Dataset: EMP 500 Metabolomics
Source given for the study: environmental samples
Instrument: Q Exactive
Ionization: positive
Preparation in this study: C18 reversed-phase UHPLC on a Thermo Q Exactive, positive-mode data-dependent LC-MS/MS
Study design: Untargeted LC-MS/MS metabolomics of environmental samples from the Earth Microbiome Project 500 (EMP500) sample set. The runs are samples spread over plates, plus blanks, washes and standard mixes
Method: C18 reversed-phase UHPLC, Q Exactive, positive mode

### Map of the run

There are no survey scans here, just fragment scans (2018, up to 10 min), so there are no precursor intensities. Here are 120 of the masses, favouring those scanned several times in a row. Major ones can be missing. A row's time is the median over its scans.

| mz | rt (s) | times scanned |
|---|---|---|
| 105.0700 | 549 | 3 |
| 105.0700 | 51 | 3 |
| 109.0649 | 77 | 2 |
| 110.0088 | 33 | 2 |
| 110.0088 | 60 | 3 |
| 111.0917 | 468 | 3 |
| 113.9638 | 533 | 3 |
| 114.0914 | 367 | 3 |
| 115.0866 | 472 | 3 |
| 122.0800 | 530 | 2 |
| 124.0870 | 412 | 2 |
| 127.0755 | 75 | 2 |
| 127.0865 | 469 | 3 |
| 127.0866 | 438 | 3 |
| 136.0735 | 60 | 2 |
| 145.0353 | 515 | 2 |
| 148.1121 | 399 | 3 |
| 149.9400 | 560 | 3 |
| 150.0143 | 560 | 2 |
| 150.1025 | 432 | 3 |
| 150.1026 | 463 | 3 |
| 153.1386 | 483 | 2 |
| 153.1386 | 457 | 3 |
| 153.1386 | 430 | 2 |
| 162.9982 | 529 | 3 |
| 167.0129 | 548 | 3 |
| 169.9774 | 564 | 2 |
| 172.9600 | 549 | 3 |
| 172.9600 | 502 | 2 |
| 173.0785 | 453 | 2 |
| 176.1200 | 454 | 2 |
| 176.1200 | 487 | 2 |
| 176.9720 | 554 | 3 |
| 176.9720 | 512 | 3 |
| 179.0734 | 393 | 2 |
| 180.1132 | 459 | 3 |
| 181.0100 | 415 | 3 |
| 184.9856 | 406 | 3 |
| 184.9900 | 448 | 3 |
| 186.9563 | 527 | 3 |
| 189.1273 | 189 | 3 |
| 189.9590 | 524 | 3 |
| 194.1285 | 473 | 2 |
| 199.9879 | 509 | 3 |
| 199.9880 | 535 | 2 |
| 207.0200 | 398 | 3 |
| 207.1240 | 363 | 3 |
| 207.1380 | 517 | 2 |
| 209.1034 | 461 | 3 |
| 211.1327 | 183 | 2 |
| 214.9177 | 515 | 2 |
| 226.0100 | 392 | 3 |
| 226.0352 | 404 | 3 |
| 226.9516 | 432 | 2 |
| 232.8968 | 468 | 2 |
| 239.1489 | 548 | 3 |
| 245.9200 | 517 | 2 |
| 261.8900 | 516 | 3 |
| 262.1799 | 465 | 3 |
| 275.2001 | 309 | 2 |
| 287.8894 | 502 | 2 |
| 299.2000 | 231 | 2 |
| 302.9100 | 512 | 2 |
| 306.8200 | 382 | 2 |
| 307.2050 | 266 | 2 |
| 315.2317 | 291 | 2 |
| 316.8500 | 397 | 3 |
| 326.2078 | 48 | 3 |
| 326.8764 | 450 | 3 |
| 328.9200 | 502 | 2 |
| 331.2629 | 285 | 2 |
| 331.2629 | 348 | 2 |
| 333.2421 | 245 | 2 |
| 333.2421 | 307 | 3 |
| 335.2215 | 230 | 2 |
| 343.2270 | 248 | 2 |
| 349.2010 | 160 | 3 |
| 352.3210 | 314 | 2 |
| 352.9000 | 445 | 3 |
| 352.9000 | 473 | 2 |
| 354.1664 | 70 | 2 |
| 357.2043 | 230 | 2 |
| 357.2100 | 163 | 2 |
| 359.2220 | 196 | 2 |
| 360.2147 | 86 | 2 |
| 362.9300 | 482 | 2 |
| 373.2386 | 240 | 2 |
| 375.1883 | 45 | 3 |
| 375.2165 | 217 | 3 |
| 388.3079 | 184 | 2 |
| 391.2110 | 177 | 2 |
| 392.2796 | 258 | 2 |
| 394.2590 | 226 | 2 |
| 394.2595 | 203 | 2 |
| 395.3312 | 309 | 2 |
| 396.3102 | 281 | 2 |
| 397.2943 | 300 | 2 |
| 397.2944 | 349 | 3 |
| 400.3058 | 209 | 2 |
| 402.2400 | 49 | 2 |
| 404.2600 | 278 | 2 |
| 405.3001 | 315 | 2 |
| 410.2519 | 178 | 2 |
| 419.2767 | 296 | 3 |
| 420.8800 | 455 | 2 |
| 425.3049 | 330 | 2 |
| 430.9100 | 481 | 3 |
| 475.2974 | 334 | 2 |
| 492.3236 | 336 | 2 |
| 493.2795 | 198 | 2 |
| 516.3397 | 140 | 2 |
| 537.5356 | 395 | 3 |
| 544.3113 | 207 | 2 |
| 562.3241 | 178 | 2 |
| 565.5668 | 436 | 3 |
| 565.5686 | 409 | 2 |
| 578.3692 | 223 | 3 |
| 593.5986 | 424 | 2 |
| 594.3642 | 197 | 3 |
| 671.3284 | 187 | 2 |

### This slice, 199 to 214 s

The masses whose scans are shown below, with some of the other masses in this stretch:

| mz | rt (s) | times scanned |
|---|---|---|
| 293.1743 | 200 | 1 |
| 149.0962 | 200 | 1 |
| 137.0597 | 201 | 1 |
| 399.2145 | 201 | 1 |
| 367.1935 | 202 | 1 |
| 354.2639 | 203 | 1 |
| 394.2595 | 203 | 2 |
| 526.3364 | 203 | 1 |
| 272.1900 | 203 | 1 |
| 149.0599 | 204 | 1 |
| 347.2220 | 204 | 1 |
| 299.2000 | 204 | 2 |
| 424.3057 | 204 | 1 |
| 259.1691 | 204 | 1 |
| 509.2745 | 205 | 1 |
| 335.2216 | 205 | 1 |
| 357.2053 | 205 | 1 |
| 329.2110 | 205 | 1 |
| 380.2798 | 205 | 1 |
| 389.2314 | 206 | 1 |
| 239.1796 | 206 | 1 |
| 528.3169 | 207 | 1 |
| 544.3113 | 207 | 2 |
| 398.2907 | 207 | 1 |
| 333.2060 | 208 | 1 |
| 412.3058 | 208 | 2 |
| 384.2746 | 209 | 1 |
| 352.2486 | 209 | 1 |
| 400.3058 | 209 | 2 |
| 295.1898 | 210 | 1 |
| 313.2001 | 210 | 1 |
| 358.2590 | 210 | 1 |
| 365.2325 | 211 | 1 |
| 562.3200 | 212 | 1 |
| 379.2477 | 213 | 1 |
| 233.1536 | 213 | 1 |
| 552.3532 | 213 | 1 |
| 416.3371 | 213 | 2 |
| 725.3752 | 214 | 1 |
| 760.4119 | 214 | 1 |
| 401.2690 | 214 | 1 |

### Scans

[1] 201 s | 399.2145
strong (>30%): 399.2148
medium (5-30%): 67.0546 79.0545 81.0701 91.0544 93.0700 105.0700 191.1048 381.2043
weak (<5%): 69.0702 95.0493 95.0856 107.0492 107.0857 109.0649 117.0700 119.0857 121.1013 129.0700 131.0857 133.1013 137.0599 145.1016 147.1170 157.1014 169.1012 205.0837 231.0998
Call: Losses from the precursor: H2O to 381.2043. Tentative formulas, best first: C22H32NaO5+, score 0.57. If right, neutral C22H32O5, [M+Na]+. If C22H32NaO5+: assigned product ions: 381.2043 C22H30NaO4+, 231.0998 C12H16NaO3+, 205.0837 C10H14NaO3+, 191.1048 C10H16NaO2+, 169.1012 C13H13+, 157.1014 C12H13+, 147.1170 C11H15+, 137.0599 C8H9O2+, 129.0700 C10H9+, 119.0857 C9H11+, 117.0700 C9H9+, 109.0649 C7H9O+, 107.0857 C8H11+, 107.0492 C7H7O+, 105.0700 C8H9+, 95.0856 C7H11+, 95.0493 C6H7O+, 93.0700 C7H9+, 91.0544 C7H7+, 81.0701 C6H9+, 79.0545 C6H7+, 69.0702 C5H9+, 67.0546 C5H7+. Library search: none.

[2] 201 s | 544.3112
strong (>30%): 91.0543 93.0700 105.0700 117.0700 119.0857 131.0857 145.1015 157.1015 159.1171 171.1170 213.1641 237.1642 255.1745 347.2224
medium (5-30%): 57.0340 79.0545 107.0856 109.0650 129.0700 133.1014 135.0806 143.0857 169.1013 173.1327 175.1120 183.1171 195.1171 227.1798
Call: Tentative composition C27H46NO10+. Confidence 0.57.
Peaks: 57.0340 C3H5O+; 79.0545 C6H7+; 91.0543 C7H7+; 93.0700 C7H9+; 105.0700 C8H9+; 107.0856 C8H11+; 109.0650 C7H9O+; 117.0700 C9H9+; 119.0857 C9H11+; 129.0700 C10H9+; 135.0806 C9H11O+; 143.0857 C11H11+; 157.1015 C12H13+; 159.1171 C12H15+; 169.1013 C13H13+; 171.1170 C13H15+; 173.1327 C13H17+; 175.1120 C12H15O+; 183.1171 C14H15+; 195.1171 C15H15+; 213.1641 C16H21+; 227.1798 C17H23+; 237.1642 C18H21+; 255.1745 C18H23O+; 347.2224 C21H31O4+

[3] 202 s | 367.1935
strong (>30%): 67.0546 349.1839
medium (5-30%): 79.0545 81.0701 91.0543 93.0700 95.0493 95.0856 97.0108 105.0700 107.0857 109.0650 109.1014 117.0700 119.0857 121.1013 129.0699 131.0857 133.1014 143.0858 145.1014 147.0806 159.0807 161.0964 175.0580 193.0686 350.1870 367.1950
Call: Composition C20H31O4S+; not identified further. Confidence 0.94.
Peaks: 67.0546 C5H7+; 79.0545 C6H7+; 81.0701 C6H9+; 91.0543 C7H7+; 93.0700 C7H9+; 95.0493 C6H7O+; 95.0856 C7H11+; 97.0108 C5H5S+; 105.0700 C8H9+; 107.0857 C8H11+; 109.0650 C7H9O+; 109.1014 C8H13+; 117.0700 C9H9+; 119.0857 C9H11+; 129.0699 C10H9+; 143.0858 C11H11+; 147.0806 C10H11O+; 159.0807 C11H11O+; 161.0964 C11H13O+; 175.0580 C11H11S+; 193.0686 C11H13OS+; 349.1839 C20H29O3S+ (H2O lost); 367.1950 C20H31O4S+ precursor

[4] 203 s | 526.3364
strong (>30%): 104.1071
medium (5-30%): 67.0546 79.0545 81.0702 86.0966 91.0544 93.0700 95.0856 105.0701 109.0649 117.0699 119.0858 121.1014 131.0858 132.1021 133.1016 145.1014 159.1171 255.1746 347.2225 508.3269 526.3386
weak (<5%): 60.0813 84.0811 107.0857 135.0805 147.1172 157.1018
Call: Tentative composition C28H48NO8+. Confidence 0.80.
Peaks: 60.0813 C3H10N+; 67.0546 C5H7+; 79.0545 C6H7+; 81.0702 C6H9+; 84.0811 C5H10N+; 86.0966 C5H12N+; 91.0544 C7H7+; 93.0700 C7H9+; 95.0856 C7H11+; 104.1071 C5H14NO+; 105.0701 C8H9+; 107.0857 C8H11+; 109.0649 C7H9O+; 117.0699 C9H9+; 119.0858 C9H11+; 132.1021 C6H14NO2+; 135.0805 C9H11O+; 147.1172 C11H15+; 157.1018 C12H13+; 159.1171 C12H15+; 255.1746 C18H23O+; 347.2225 C21H31O4+; 508.3269 C28H46NO7+ (H2O lost); 526.3386 C28H48NO8+ precursor

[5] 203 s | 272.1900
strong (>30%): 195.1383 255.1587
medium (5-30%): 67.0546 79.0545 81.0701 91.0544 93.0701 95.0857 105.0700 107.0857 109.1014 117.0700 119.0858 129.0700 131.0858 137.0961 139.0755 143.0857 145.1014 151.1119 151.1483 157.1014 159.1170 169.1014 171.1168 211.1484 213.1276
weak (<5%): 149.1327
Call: Small ions: 151.1483 C11H19+, 109.1014 C8H13+, 107.0857 C8H11+, 95.0857 C7H11+, 93.0701 C7H9+, 81.0701 C6H9+, 79.0545 C6H7+, 67.0546 C5H7+. Formula: undetermined. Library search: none.

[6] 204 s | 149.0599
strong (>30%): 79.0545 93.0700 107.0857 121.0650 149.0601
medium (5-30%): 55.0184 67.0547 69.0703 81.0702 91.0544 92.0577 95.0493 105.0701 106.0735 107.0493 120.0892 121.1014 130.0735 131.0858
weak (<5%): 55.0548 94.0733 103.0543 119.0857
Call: Composition C9H9O2+; not identified further. Confidence 1.00.
Peaks: 55.0184 C3H3O+ (C6H6O lost); 67.0547 C5H7+ (C4H2O2 lost); 79.0545 C6H7+ (C3H2O2 lost); 91.0544 C7H7+ (C2H2O2 lost); 93.0700 C7H9+ (C2O2 lost); 95.0493 C6H7O+ (C3H2O lost); 105.0701 C8H9+ (CO2 lost); 107.0493 C7H7O+ (C2H2O lost); 121.0650 C8H9O+ (CO lost); 149.0601 C9H9O2+ precursor

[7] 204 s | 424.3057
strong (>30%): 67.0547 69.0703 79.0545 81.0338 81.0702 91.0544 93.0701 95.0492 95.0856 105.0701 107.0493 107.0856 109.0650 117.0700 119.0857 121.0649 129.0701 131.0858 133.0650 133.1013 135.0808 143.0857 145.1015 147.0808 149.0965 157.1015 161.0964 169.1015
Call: Composition C24H42NO5+; not identified further. Confidence 0.99.
Peaks: 67.0547 C5H7+; 69.0703 C5H9+; 79.0545 C6H7+; 81.0338 C5H5O+; 81.0702 C6H9+; 91.0544 C7H7+; 93.0701 C7H9+; 95.0492 C6H7O+; 95.0856 C7H11+; 105.0701 C8H9+; 107.0493 C7H7O+; 107.0856 C8H11+; 109.0650 C7H9O+; 117.0700 C9H9+; 119.0857 C9H11+; 121.0649 C8H9O+; 129.0701 C10H9+; 133.0650 C9H9O+; 135.0808 C9H11O+; 143.0857 C11H11+; 147.0808 C10H11O+; 149.0965 C10H13O+; 157.1015 C12H13+; 161.0964 C11H13O+; 169.1015 C13H13+

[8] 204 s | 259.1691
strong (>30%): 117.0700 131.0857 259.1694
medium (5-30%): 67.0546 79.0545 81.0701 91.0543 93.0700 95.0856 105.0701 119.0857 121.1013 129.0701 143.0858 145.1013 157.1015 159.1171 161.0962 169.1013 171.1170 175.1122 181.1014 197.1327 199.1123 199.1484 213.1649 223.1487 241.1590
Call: Level 3: related to the [M+H-2H2O]+ ion of Carboprostacyclin, CCCCCC(O)C=CC1C(O)CC2CC(=CCCCC(=O)O)CC21, with -C4H8 (-56.0626 Da). Ion formula C17H23O2+. The scaffold is a hypothesis.
Peaks: 67.0546 C5H7+; 79.0545 C6H7+; 81.0701 C6H9+; 91.0543 C7H7+; 93.0700 C7H9+; 95.0856 C7H11+; 105.0701 C8H9+; 117.0700 C9H9+; 119.0857 C9H11+; 129.0701 C10H9+; 143.0858 C11H11+; 157.1015 C12H13+; 161.0962 C11H13O+ (C6H10O lost); 169.1013 C13H13+ (C4H10O2 lost); 171.1170 C13H15+ (C4H8O2 lost); 181.1014 C14H13+; 199.1123 C14H15O+ (C3H8O lost); 199.1484 C15H19+ (C2H4O2 lost); 213.1649 C16H21+ (CH2O2 lost); 223.1487 C17H19+ (2 H2O lost); 241.1590 C17H21O+ (H2O lost); 259.1694 C17H23O2+ precursor

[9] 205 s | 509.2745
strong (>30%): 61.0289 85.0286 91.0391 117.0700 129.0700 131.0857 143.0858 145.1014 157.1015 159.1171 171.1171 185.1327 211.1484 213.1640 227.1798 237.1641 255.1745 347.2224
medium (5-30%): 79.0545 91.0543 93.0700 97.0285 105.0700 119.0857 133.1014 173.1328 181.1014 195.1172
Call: Composition C27H41O9+; not identified further. Confidence 0.97.
Peaks: 61.0289 C2H5O2+; 79.0545 C6H7+; 85.0286 C4H5O2+; 91.0391 C3H7O3+; 91.0543 C7H7+; 93.0700 C7H9+; 97.0285 C5H5O2+; 105.0700 C8H9+; 117.0700 C9H9+; 119.0857 C9H11+; 129.0700 C10H9+; 143.0858 C11H11+; 157.1015 C12H13+; 159.1171 C12H15+; 171.1171 C13H15+; 173.1328 C13H17+; 181.1014 C14H13+; 185.1327 C14H17+; 195.1172 C15H15+; 211.1484 C16H19+; 213.1640 C16H21+; 227.1798 C17H23+; 237.1641 C18H21+; 255.1745 C18H23O+; 347.2224 C21H31O4+

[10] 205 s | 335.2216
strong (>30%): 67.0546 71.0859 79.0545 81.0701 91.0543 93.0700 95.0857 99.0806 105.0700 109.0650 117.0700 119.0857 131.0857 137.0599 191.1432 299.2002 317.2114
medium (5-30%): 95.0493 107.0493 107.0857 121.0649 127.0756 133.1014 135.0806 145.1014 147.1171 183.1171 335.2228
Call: Composition C20H31O4+; not identified further. Confidence 1.00.
Peaks: 67.0546 C5H7+; 71.0859 C5H11+; 79.0545 C6H7+; 81.0701 C6H9+; 91.0543 C7H7+; 93.0700 C7H9+; 95.0493 C6H7O+; 95.0857 C7H11+; 99.0806 C6H11O+; 105.0700 C8H9+; 107.0493 C7H7O+; 107.0857 C8H11+; 109.0650 C7H9O+; 117.0700 C9H9+; 119.0857 C9H11+; 121.0649 C8H9O+; 127.0756 C7H11O2+; 135.0806 C9H11O+; 137.0599 C8H9O2+; 147.1171 C11H15+; 183.1171 C14H15+; 191.1432 C13H19O+; 299.2002 C20H27O2+ (2 H2O lost); 317.2114 C20H29O3+ (H2O lost); 335.2228 C20H31O4+ precursor
Possible structures for C20H32O5 [M+H-H2O]+ (probability): PGI2, CCCCCC(O)C=CC1C(O)CC2OC(=CCCCC(=O)O)CC21 0.43; CCCCCC=CC=CC1CC(C(O)CC=CCCCC(=O)O)OO1 0.07; Prostaglandin H2, CCCCCC(O)C=CC1C2CC(OO2)C1CC=CCCCC(=O)O 0.05; something else 0.45

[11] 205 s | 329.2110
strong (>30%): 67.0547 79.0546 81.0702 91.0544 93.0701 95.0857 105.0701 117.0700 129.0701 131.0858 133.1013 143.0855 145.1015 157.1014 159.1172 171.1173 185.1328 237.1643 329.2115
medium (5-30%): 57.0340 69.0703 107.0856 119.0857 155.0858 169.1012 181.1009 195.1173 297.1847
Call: Losses from the precursor: CH4O to 297.1847. Tentative formulas, best first: C21H29O3+, score 0.89. If C21H29O3+: assigned product ions: 297.1847 C20H25O2+, 237.1643 C18H21+, 195.1173 C15H15+, 185.1328 C14H17+, 181.1009 C14H13+, 171.1173 C13H15+, 169.1012 C13H13+, 159.1172 C12H15+, 157.1014 C12H13+, 155.0858 C12H11+, 143.0855 C11H11+, 129.0701 C10H9+, 119.0857 C9H11+, 117.0700 C9H9+, 107.0856 C8H11+, 105.0701 C8H9+, 95.0857 C7H11+, 93.0701 C7H9+, 91.0544 C7H7+, 81.0702 C6H9+, 79.0546 C6H7+, 69.0703 C5H9+, 67.0547 C5H7+, 57.0340 C3H5O+. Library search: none.

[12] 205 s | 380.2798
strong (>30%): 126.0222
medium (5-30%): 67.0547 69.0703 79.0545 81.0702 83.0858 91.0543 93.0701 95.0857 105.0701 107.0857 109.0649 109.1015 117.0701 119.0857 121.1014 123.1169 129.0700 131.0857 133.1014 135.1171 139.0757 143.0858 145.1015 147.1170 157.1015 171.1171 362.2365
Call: Likely formula C22H34O4 ([M+NH4]+, ion C22H38NO4+). Confidence 0.85.
Peaks: 67.0547 C5H7+; 69.0703 C5H9+; 79.0545 C6H7+; 81.0702 C6H9+; 83.0858 C6H11+; 91.0543 C7H7+; 93.0701 C7H9+; 95.0857 C7H11+; 105.0701 C8H9+; 107.0857 C8H11+; 109.0649 C7H9O+; 109.1015 C8H13+; 117.0701 C9H9+; 119.0857 C9H11+; 123.1169 C9H15+; 129.0700 C10H9+; 135.1171 C10H15+; 139.0757 C8H11O2+; 143.0858 C11H11+; 147.1170 C11H15+; 157.1015 C12H13+; 171.1171 C13H15+

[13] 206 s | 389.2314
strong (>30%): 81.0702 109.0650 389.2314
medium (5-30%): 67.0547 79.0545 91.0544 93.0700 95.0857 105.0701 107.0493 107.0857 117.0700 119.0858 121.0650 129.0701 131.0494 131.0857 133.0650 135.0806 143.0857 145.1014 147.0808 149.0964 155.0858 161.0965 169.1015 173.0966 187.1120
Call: Ion C23H33O5+; neutral C23H32O5, RDBE 8; structure open.
Peaks: 67.0547 C5H7+; 79.0545 C6H7+; 81.0702 C6H9+; 91.0544 C7H7+; 93.0700 C7H9+; 95.0857 C7H11+; 105.0701 C8H9+; 107.0493 C7H7O+; 107.0857 C8H11+; 109.0650 C7H9O+; 117.0700 C9H9+; 119.0858 C9H11+; 121.0650 C8H9O+; 129.0701 C10H9+; 131.0494 C9H7O+; 133.0650 C9H9O+; 135.0806 C9H11O+; 143.0857 C11H11+; 147.0808 C10H11O+; 149.0964 C10H13O+; 155.0858 C12H11+; 161.0965 C11H13O+; 169.1015 C13H13+; 173.0966 C12H13O+; 187.1120 C13H15O+; 389.2314 C23H33O5+ precursor

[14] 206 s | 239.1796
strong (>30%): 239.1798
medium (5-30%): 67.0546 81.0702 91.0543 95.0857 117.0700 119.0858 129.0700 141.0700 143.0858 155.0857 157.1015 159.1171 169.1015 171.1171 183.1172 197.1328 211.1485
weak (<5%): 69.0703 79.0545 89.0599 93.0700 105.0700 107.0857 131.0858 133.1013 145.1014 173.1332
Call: Composition C18H23+; not identified further. Confidence 0.96.
Peaks: 67.0546 C5H7+; 69.0703 C5H9+; 79.0545 C6H7+; 81.0702 C6H9+; 91.0543 C7H7+; 93.0700 C7H9+; 95.0857 C7H11+; 105.0700 C8H9+; 107.0857 C8H11+; 117.0700 C9H9+; 119.0858 C9H11+; 129.0700 C10H9+; 141.0700 C11H9+ (C7H14 lost); 143.0858 C11H11+ (C7H12 lost); 155.0857 C12H11+ (C6H12 lost); 157.1015 C12H13+ (C6H10 lost); 159.1171 C12H15+ (C6H8 lost); 169.1015 C13H13+ (C5H10 lost); 171.1171 C13H15+ (C5H8 lost); 173.1332 C13H17+ (C5H6 lost); 183.1172 C14H15+ (C4H8 lost); 197.1328 C15H17+ (C3H6 lost); 211.1485 C16H19+ (C2H4 lost); 239.1798 C18H23+ precursor

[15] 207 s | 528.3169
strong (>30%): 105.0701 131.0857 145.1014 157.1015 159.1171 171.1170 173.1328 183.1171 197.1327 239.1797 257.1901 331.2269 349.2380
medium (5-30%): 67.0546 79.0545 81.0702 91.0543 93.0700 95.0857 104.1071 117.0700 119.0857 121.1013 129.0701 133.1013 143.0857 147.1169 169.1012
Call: Tentative composition C27H46NO9+. Confidence 0.60.
Peaks: 67.0546 C5H7+; 79.0545 C6H7+; 81.0702 C6H9+; 91.0543 C7H7+; 93.0700 C7H9+; 95.0857 C7H11+; 105.0701 C8H9+; 117.0700 C9H9+; 119.0857 C9H11+; 129.0701 C10H9+; 143.0857 C11H11+; 147.1169 C11H15+; 157.1015 C12H13+; 159.1171 C12H15+; 169.1012 C13H13+; 171.1170 C13H15+; 173.1328 C13H17+; 183.1171 C14H15+; 197.1327 C15H17+; 239.1797 C18H23+; 257.1901 C18H25O+; 331.2269 C21H31O3+; 349.2380 C21H33O4+

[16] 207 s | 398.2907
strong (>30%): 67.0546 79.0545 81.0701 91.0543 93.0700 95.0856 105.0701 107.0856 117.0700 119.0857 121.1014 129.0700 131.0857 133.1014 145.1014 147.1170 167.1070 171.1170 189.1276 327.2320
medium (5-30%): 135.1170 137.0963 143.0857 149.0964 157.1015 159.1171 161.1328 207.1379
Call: Likely formula C22H36O5 ([M+NH4]+, ion C22H40NO5+). Confidence 0.96.
Peaks: 67.0546 C5H7+; 79.0545 C6H7+; 81.0701 C6H9+; 91.0543 C7H7+; 93.0700 C7H9+; 95.0856 C7H11+; 105.0701 C8H9+; 107.0856 C8H11+; 117.0700 C9H9+; 119.0857 C9H11+; 129.0700 C10H9+; 135.1170 C10H15+; 137.0963 C9H13O+; 143.0857 C11H11+; 147.1170 C11H15+; 149.0964 C10H13O+; 157.1015 C12H13+; 159.1171 C12H15+; 161.1328 C12H17+; 167.1070 C10H15O2+; 171.1170 C13H15+; 189.1276 C13H17O+; 207.1379 C13H19O2+; 327.2320 C22H31O2+

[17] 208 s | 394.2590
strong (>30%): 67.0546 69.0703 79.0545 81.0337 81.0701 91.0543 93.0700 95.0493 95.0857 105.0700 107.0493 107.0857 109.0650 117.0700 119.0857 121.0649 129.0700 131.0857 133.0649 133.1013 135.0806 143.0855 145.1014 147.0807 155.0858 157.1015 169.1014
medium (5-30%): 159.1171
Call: Likely formula C22H32O5 ([M+NH4]+, ion C22H36NO5+). Confidence 0.93.
Peaks: 67.0546 C5H7+; 69.0703 C5H9+; 79.0545 C6H7+; 81.0337 C5H5O+; 81.0701 C6H9+; 91.0543 C7H7+; 93.0700 C7H9+; 95.0493 C6H7O+; 95.0857 C7H11+; 105.0700 C8H9+; 107.0493 C7H7O+; 107.0857 C8H11+; 109.0650 C7H9O+; 117.0700 C9H9+; 119.0857 C9H11+; 121.0649 C8H9O+; 129.0700 C10H9+; 133.0649 C9H9O+; 135.0806 C9H11O+; 143.0855 C11H11+; 147.0807 C10H11O+; 155.0858 C12H11+; 157.1015 C12H13+; 159.1171 C12H15+; 169.1014 C13H13+

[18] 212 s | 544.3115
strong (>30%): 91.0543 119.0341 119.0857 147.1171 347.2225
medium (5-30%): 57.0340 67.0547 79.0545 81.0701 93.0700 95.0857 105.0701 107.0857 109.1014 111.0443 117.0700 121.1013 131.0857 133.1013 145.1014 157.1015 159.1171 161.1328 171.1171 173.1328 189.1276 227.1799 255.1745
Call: Tentative composition C27H46NO10+. Confidence 0.88.
Peaks: 57.0340 C3H5O+; 67.0547 C5H7+; 79.0545 C6H7+; 81.0701 C6H9+; 91.0543 C7H7+; 93.0700 C7H9+; 95.0857 C7H11+; 105.0701 C8H9+; 107.0857 C8H11+; 109.1014 C8H13+; 111.0443 C6H7O2+; 117.0700 C9H9+; 119.0341 C4H7O4+; 119.0857 C9H11+; 147.1171 C11H15+; 157.1015 C12H13+; 159.1171 C12H15+; 161.1328 C12H17+; 171.1171 C13H15+; 173.1328 C13H17+; 189.1276 C13H17O+; 227.1799 C17H23+; 255.1745 C18H23O+; 347.2225 C21H31O4+

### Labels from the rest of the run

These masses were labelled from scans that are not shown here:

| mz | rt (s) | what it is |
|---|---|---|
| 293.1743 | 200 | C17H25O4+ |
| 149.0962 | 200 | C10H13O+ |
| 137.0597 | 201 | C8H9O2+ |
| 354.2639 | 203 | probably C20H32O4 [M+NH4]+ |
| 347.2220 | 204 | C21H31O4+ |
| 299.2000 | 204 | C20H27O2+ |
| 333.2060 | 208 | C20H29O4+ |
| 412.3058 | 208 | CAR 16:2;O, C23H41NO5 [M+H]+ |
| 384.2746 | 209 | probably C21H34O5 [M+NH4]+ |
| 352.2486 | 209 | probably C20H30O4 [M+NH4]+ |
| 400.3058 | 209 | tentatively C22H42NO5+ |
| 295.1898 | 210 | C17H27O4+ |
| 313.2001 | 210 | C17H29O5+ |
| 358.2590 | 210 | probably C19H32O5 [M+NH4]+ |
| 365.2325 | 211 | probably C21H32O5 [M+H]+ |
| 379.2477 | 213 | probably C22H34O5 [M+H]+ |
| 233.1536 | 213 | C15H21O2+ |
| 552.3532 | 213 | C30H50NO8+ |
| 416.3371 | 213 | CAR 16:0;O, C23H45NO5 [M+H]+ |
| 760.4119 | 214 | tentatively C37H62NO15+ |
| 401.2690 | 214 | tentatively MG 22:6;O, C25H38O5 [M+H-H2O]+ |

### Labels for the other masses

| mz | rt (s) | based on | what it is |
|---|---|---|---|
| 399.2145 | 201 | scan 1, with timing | probably [M+Na]+ of the molecule that gives 394.2595 (C22H32O5) |
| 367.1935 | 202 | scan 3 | C20H31O4S+ |
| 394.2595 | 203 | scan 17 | probably C22H32O5 [M+NH4]+ |
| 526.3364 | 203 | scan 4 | tentatively C28H48NO8+ |
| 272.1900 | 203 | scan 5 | unknown |
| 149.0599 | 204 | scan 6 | C9H9O2+ |
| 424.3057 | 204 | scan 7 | C24H42NO5+ |
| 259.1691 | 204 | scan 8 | C17H23O2+ |
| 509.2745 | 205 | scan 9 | C27H41O9+ |
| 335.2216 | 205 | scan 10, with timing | probably [M+H]+ of the molecule that gives 352.2486 (C20H30O4) |
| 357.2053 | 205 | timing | probably [M+Na]+ of the molecule that gives 352.2486 (C20H30O4) |
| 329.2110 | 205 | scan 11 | unknown |
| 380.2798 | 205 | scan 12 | probably C22H34O4 [M+NH4]+ |
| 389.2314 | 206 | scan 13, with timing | C23H33O5+, though it may just be [M+Na]+ of the molecule that gives 384.2746 (C21H34O5) |
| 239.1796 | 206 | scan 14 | C18H23+ |
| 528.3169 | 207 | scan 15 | tentatively C27H46NO9+ |
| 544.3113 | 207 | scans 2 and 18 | tentatively C27H46NO10+ |
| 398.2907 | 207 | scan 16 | probably C22H36O5 [M+NH4]+ |
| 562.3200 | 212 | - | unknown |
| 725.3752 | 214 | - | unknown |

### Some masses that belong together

- At 203 s, 2 masses probably come from one molecule, C22H32O5: 394.2595 [M+NH4]+ and 399.2145 [M+Na]+.
- At 209 s, 3 masses probably come from one molecule, C20H30O4: 352.2486 [M+NH4]+, 335.2216 [M+H]+ and 357.2053 [M+Na]+.